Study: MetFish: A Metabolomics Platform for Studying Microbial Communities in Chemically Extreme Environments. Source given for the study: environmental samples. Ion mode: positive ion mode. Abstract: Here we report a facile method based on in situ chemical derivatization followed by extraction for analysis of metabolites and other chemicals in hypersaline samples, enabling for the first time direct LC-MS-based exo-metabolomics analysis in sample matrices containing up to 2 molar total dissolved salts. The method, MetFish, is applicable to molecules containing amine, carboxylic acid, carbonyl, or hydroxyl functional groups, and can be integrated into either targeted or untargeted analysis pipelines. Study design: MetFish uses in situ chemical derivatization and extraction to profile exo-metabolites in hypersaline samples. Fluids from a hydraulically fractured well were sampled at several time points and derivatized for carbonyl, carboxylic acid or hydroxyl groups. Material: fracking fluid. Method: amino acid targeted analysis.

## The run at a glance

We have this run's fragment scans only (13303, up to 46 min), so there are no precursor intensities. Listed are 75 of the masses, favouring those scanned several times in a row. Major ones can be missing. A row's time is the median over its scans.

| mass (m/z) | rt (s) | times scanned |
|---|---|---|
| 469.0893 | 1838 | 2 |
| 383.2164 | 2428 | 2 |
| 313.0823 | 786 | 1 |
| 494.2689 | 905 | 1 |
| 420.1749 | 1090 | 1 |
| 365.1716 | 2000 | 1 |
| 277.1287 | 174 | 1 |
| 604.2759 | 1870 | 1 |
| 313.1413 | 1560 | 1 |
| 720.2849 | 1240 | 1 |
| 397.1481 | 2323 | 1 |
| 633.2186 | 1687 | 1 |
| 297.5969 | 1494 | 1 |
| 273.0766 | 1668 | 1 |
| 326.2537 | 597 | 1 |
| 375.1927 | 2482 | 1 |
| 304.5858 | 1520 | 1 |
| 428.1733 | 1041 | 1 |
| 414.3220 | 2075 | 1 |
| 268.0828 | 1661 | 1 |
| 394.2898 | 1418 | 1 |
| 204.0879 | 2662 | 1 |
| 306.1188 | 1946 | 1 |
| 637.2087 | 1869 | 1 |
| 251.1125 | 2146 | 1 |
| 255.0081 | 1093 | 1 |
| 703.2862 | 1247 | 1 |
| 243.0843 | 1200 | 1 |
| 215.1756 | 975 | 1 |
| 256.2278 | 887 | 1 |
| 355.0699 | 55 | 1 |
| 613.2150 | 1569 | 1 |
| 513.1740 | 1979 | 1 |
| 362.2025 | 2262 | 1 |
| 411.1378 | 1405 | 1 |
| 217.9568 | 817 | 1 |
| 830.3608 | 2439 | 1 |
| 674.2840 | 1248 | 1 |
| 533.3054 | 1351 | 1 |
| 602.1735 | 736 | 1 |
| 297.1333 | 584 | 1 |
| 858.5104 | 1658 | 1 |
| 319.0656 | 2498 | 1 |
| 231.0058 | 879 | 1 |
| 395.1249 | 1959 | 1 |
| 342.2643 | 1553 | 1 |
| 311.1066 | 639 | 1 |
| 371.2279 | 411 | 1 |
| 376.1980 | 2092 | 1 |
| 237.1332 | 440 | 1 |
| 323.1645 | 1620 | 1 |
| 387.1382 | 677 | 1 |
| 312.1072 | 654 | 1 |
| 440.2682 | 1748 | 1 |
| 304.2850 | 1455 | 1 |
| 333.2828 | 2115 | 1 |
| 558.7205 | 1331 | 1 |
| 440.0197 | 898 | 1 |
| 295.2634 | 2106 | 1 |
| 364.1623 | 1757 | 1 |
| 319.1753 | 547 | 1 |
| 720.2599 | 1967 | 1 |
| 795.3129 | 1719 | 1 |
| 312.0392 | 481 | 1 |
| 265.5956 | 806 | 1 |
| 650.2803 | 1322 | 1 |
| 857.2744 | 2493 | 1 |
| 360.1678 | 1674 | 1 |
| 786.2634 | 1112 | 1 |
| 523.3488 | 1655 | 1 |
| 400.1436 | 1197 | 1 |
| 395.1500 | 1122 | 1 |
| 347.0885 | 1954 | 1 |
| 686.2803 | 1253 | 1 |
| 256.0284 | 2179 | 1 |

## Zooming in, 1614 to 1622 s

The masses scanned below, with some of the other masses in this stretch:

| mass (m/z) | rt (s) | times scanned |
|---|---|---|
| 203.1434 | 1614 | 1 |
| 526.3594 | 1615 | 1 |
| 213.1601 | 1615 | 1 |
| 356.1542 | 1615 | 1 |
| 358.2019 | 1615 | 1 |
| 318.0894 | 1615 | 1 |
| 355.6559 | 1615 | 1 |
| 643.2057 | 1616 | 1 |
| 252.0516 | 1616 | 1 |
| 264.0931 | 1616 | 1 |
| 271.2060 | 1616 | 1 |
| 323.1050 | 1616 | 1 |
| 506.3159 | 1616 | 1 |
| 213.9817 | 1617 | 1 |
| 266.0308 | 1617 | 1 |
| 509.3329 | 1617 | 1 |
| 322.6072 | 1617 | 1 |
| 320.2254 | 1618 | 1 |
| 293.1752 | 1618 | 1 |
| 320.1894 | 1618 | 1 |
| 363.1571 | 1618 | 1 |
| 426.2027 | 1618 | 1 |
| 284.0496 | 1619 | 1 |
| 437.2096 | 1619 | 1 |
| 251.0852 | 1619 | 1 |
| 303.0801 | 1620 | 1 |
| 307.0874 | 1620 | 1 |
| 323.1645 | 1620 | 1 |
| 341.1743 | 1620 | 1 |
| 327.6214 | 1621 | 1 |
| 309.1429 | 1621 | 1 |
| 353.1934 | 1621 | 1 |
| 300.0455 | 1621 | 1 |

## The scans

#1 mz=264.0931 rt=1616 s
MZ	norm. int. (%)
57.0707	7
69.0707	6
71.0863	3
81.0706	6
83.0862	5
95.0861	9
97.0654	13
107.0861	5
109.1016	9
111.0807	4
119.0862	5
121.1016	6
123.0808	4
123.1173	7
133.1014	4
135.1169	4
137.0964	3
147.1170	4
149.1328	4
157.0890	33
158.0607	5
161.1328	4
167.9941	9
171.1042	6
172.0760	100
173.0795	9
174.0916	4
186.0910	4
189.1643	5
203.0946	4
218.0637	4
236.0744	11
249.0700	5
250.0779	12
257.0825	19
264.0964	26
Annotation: Fragments with one fitting formula: 57.0707 C4H9+. No confident formula. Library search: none.

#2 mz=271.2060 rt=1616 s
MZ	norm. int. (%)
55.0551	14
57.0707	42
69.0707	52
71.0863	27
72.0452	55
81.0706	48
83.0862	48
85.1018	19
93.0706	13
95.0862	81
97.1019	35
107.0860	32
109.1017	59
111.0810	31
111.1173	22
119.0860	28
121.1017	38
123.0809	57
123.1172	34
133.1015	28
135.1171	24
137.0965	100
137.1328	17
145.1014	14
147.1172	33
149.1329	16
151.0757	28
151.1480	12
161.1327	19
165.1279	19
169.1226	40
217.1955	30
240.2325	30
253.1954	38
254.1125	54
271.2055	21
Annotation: The ion is C19H27O+. Estimated probability 0.98.
Peak assignments: 271.2055 = C19H27O+ precursor; 253.1954 = C19H25+ (loss of H2O); 217.1955 = C16H25+ (loss of C3H2O); 165.1279 = C11H17O+ (loss of C8H10); 161.1327 = C12H17+ (loss of C7H10O); 151.1480 = C11H19+ (loss of C8H8O); 149.1329 = C11H17+ (loss of C8H10O); 147.1172 = C11H15+ (loss of C8H12O); 145.1014 = C11H13+ (loss of C8H14O); 137.1328 = C10H17+ (loss of C9H10O); 137.0965 = C9H13O+ (loss of C10H14); 135.1171 = C10H15+ (loss of C9H12O); 133.1015 = C10H13+ (loss of C9H14O); 123.1172 = C9H15+ (loss of C10H12O); 123.0809 = C8H11O+ (loss of C11H16); 121.1017 = C9H13+ (loss of C10H14O); 119.0860 = C9H11+ (loss of C10H16O); 111.1173 = C8H15+ (loss of C11H12O); 111.0810 = C7H11O+ (loss of C12H16); 109.1017 = C8H13+ (loss of C11H14O); 107.0860 = C8H11+ (loss of C11H16O); 97.1019 = C7H13+ (loss of C12H14O); 95.0862 = C7H11+ (loss of C12H16O); 93.0706 = C7H9+ (loss of C12H18O); 85.1018 = C6H13+ (loss of C13H14O); 83.0862 = C6H11+ (loss of C13H16O); 81.0706 = C6H9+ (loss of C13H18O); 71.0863 = C5H11+; 69.0707 = C5H9+; 57.0707 = C4H9+; 55.0551 = C4H7+

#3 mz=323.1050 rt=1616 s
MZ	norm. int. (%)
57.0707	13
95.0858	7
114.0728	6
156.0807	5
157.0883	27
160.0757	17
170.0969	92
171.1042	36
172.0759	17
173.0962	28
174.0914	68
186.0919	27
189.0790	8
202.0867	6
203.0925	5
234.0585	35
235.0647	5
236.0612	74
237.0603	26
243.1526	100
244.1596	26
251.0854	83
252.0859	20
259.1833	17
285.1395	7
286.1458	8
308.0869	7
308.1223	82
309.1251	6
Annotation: Fragments with one fitting formula: 95.0858 C7H11+, 57.0707 C4H9+. No confident formula. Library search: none.

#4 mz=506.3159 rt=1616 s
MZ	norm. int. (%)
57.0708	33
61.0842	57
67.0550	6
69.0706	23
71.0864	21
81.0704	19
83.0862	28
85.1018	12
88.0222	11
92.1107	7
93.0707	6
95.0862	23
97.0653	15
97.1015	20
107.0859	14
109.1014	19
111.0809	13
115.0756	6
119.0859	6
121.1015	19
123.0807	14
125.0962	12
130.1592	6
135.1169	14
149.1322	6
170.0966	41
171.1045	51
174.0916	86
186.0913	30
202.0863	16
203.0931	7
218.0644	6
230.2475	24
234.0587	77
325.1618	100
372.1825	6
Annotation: Fragments with one fitting formula: 135.1169 C10H15+, 130.1592 C8H20N+, 121.1015 C9H13+, 119.0859 C9H11+, 111.0809 C7H11O+, 109.1014 C8H13+, 107.0859 C8H11+, 97.1015 C7H13+, 97.0653 C6H9O+, 95.0862 C7H11+, 93.0707 C7H9+, 85.1018 C6H13+, 83.0862 C6H11+, 81.0704 C6H9+, 71.0864 C5H11+, 69.0706 C5H9+, 67.0550 C5H7+, 57.0708 C4H9+. No confident formula. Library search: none.

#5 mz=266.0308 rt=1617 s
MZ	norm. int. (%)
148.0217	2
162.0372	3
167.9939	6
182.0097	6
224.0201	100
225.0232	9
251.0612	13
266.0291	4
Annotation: Tentative composition C12H12NO2S2+. This spectrum alone may not be enough to confirm it. Estimated probability 0.65.
Peak assignments: 266.0291 = C12H12NO2S2+ precursor; 224.0201 = C10H10NOS2+ (loss of C2H2O); 182.0097 = C8H8NS2+ (loss of C4H4O2); 167.9939 = C7H6NS2+ (loss of C5H6O2)
Chance of each structure for C12H11NO2S2 [M+H]+: 3-(1,3-Benzothiazol-2-ylthio)pentane-2,4-dione, CC(=O)C(Sc1nc2ccccc2s1)C(C)=O: 0.45; other: 0.55

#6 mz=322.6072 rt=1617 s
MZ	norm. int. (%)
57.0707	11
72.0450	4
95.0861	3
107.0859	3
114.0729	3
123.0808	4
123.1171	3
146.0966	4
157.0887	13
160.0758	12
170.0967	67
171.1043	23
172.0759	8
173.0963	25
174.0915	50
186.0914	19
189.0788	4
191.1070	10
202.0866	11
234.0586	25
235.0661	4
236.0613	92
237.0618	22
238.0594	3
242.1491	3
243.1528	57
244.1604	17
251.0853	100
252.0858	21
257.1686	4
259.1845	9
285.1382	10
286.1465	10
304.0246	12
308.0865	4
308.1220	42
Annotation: Fragments with one fitting formula: 57.0707 C4H9+. No confident formula. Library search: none.

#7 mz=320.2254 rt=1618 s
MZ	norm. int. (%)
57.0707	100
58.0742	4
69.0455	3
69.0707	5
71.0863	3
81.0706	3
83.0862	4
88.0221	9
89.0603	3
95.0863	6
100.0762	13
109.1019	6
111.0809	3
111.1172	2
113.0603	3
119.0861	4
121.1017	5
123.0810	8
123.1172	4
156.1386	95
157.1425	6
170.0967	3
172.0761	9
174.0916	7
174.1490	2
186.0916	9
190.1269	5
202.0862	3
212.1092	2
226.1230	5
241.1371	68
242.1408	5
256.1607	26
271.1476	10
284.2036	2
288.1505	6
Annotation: Fragments with one fitting formula: 109.1019 C8H13+, 100.0762 C5H10NO+, 95.0863 C7H11+, 69.0707 C5H9+, 57.0707 C4H9+. No confident formula. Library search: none.

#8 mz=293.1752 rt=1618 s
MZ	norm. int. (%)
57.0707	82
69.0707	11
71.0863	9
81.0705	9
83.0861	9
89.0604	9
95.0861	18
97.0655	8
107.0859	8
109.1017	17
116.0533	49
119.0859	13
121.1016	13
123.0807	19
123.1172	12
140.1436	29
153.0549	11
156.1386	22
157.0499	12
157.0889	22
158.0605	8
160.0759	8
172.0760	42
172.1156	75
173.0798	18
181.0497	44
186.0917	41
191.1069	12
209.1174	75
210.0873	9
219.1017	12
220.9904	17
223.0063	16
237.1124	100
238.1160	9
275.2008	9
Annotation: Tentative composition C17H25O4+. Estimated probability 0.81.
Peak assignments: 237.1124 = C13H17O4+ (loss of C4H8); 219.1017 = C13H15O3+ (loss of C4H10O); 209.1174 = C12H17O3+ (loss of C5H8O); 191.1069 = C12H15O2+ (loss of C5H10O2); 181.0497 = C9H9O4+ (loss of C8H16); 157.0499 = C7H9O4+ (loss of C10H16); 153.0549 = C8H9O3+ (loss of C9H16O); 123.1172 = C9H15+ (loss of C8H10O4); 123.0807 = C8H11O+ (loss of C9H14O3); 121.1016 = C9H13+ (loss of C8H12O4); 119.0859 = C9H11+ (loss of C8H14O4); 109.1017 = C8H13+ (loss of C9H12O4); 107.0859 = C8H11+ (loss of C9H14O4); 97.0655 = C6H9O+ (loss of C11H16O3); 95.0861 = C7H11+ (loss of C10H14O4); 83.0861 = C6H11+; 81.0705 = C6H9+; 71.0863 = C5H11+; 69.0707 = C5H9+; 57.0707 = C4H9+

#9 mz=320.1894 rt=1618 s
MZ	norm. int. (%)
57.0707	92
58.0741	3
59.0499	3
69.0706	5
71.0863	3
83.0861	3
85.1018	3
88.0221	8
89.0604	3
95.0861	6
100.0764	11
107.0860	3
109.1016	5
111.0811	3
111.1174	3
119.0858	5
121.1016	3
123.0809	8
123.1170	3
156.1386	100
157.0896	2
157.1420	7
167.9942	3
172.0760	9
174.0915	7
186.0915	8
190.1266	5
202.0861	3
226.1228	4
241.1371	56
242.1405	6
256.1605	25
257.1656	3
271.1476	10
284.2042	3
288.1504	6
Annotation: Fragments with one fitting formula: 100.0764 C5H10NO+, 95.0861 C7H11+, 57.0707 C4H9+. No confident formula. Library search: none.

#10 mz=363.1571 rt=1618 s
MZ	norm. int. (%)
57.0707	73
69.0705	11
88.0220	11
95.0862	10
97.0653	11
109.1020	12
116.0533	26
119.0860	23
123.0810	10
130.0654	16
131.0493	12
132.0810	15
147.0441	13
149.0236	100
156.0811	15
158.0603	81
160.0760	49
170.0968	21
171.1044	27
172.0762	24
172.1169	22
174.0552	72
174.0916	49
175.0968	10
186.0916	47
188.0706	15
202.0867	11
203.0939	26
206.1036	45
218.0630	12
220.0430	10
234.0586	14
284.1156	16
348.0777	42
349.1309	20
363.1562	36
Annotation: The ion is C21H24NaO4+. Another ion of the same compound would help confirm this. Much of the strong signal is not assigned to this ion.

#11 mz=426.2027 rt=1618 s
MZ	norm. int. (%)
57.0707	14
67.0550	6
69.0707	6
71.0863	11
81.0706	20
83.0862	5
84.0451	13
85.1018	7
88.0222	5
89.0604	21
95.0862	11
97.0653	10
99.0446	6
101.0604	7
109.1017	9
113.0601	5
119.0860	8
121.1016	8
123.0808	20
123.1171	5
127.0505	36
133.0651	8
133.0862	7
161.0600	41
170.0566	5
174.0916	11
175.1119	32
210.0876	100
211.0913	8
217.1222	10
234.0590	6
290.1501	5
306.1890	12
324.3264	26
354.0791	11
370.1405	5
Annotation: Tentative formulas, best first: C23H28N3O5+ 0.70. Top candidate: [M+H]+ of C23H27N3O5. Assuming C23H28N3O5+: peaks explained: 370.1405 C19H20N3O5+, 210.0876 C9H12N3O3+, 175.1119 C12H15O+, 170.0566 C6H8N3O3+, 161.0600 C10H9O2+, 133.0651 C9H9O+, 127.0505 C5H7N2O2+, 123.1171 C9H15+, 123.0808 C8H11O+, 121.1016 C9H13+, 119.0860 C9H11+, 113.0601 C6H9O2+, 109.1017 C8H13+, 101.0604 C5H9O2+, 99.0446 C5H7O2+, 97.0653 C6H9O+, 95.0862 C7H11+, 85.1018 C6H13+, 84.0451 C4H6NO+, 83.0862 C6H11+, 81.0706 C6H9+, 71.0863 C5H11+, 69.0707 C5H9+, 67.0550 C5H7+, 57.0707 C4H9+. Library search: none.

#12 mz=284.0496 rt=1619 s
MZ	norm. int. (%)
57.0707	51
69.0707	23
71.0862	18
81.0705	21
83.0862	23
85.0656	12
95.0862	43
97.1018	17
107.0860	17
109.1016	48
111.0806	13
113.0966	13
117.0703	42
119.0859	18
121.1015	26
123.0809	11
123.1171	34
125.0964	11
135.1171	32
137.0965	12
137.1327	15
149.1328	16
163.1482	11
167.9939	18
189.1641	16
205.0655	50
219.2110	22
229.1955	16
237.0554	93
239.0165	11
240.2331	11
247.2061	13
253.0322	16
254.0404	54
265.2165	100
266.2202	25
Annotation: Mass differences fit CH2O to 254.0404. Fragments with one fitting formula: 83.0862 C6H11+, 81.0705 C6H9+, 71.0862 C5H11+, 69.0707 C5H9+, 57.0707 C4H9+. No confident formula. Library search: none.

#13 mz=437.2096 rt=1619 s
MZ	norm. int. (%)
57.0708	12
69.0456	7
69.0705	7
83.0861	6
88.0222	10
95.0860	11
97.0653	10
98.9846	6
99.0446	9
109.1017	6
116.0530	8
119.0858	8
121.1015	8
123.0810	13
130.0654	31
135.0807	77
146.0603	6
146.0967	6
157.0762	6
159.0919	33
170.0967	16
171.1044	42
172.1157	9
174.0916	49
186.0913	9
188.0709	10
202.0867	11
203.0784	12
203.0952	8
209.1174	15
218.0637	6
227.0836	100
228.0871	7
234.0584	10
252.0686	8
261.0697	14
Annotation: Fragments with one fitting formula: 159.0919 C10H11N2+, 157.0762 C10H9N2+, 146.0967 C10H12N+, 130.0654 C9H8N+, 123.0810 C8H11O+, 121.1015 C9H13+, 119.0858 C9H11+, 109.1017 C8H13+, 99.0446 C5H7O2+, 97.0653 C6H9O+, 95.0860 C7H11+, 83.0861 C6H11+, 69.0705 C5H9+, 69.0456 C3H5N2+, 57.0708 C4H9+. No confident formula. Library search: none.

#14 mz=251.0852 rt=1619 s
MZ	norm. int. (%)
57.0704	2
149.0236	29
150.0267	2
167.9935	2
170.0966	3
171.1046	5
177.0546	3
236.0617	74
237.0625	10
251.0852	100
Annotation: Dansylamide, CN(C)c1cccc2c(S(N)(=O)=O)cccc12 or a close isomer (C12H14N2O2S, [M+H]+). Estimated probability 0.95. Likely class: Naphthalenes.
Peak assignments: 251.0852 = C12H15N2O2S+ precursor; 236.0617 = C11H12N2O2S+•
Chance of each structure for C12H14N2O2S [M+H]+: Dansylamide, CN(C)c1cccc2c(S(N)(=O)=O)cccc12: 0.46; other: 0.54

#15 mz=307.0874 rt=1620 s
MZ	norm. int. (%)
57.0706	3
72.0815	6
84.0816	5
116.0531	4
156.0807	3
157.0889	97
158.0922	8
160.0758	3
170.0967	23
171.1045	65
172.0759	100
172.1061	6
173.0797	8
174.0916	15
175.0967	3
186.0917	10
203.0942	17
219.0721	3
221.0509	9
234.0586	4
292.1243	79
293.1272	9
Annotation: Fragments with one fitting formula: 72.0815 C4H10N+. No confident formula. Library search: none.

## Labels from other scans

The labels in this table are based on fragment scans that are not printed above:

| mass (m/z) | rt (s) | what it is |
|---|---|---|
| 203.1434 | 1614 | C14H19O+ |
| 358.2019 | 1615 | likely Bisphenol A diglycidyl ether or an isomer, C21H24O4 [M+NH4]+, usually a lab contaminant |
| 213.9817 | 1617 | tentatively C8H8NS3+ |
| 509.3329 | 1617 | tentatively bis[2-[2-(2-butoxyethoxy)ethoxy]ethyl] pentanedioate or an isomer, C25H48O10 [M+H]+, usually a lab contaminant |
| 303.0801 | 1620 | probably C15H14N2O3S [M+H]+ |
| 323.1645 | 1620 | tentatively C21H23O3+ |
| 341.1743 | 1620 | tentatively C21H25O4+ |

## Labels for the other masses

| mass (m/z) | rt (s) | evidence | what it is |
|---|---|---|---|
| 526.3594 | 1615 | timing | probably [M+NH4]+ of the molecule that gives 509.3329 (C25H48O10), usually a lab contaminant |
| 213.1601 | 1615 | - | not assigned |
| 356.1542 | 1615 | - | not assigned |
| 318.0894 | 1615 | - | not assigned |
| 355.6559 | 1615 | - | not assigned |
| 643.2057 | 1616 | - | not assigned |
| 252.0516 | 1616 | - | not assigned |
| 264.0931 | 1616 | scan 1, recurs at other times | not assigned (perhaps background, or a peak's tail) |
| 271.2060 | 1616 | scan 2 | C19H27O+ |
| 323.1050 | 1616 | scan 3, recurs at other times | not assigned (perhaps background, or a peak's tail) |
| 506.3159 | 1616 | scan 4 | not assigned |
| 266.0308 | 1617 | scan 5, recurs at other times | tentatively C12H12NO2S2+ (perhaps background, or a peak's tail) |
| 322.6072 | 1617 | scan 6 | not assigned |
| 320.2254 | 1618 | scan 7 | not assigned |
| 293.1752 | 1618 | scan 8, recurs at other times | tentatively C17H25O4+ (perhaps background, or a peak's tail) |
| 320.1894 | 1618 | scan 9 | not assigned |
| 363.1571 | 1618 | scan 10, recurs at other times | probably C21H24NaO4+ (the spectrum may be mixed) (perhaps background, or a peak's tail) |
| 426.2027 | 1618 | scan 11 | not assigned |
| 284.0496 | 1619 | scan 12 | not assigned |
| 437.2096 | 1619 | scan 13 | not assigned |
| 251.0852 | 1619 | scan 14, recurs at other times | Dansylamide or an isomer, C12H14N2O2S [M+H]+ (perhaps background, or a peak's tail) |
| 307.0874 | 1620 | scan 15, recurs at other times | not assigned (perhaps background, or a peak's tail) |
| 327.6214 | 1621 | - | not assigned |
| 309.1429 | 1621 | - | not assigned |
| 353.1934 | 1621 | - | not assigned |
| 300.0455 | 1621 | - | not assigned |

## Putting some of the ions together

- At 1617 s, 2 masses probably come from one molecule, tentatively bis[2-[2-(2-butoxyethoxy)ethoxy]ethyl] pentanedioate or an isomer (C25H48O10), usually a lab contaminant: 509.3329 [M+H]+ and 526.3594 [M+NH4]+.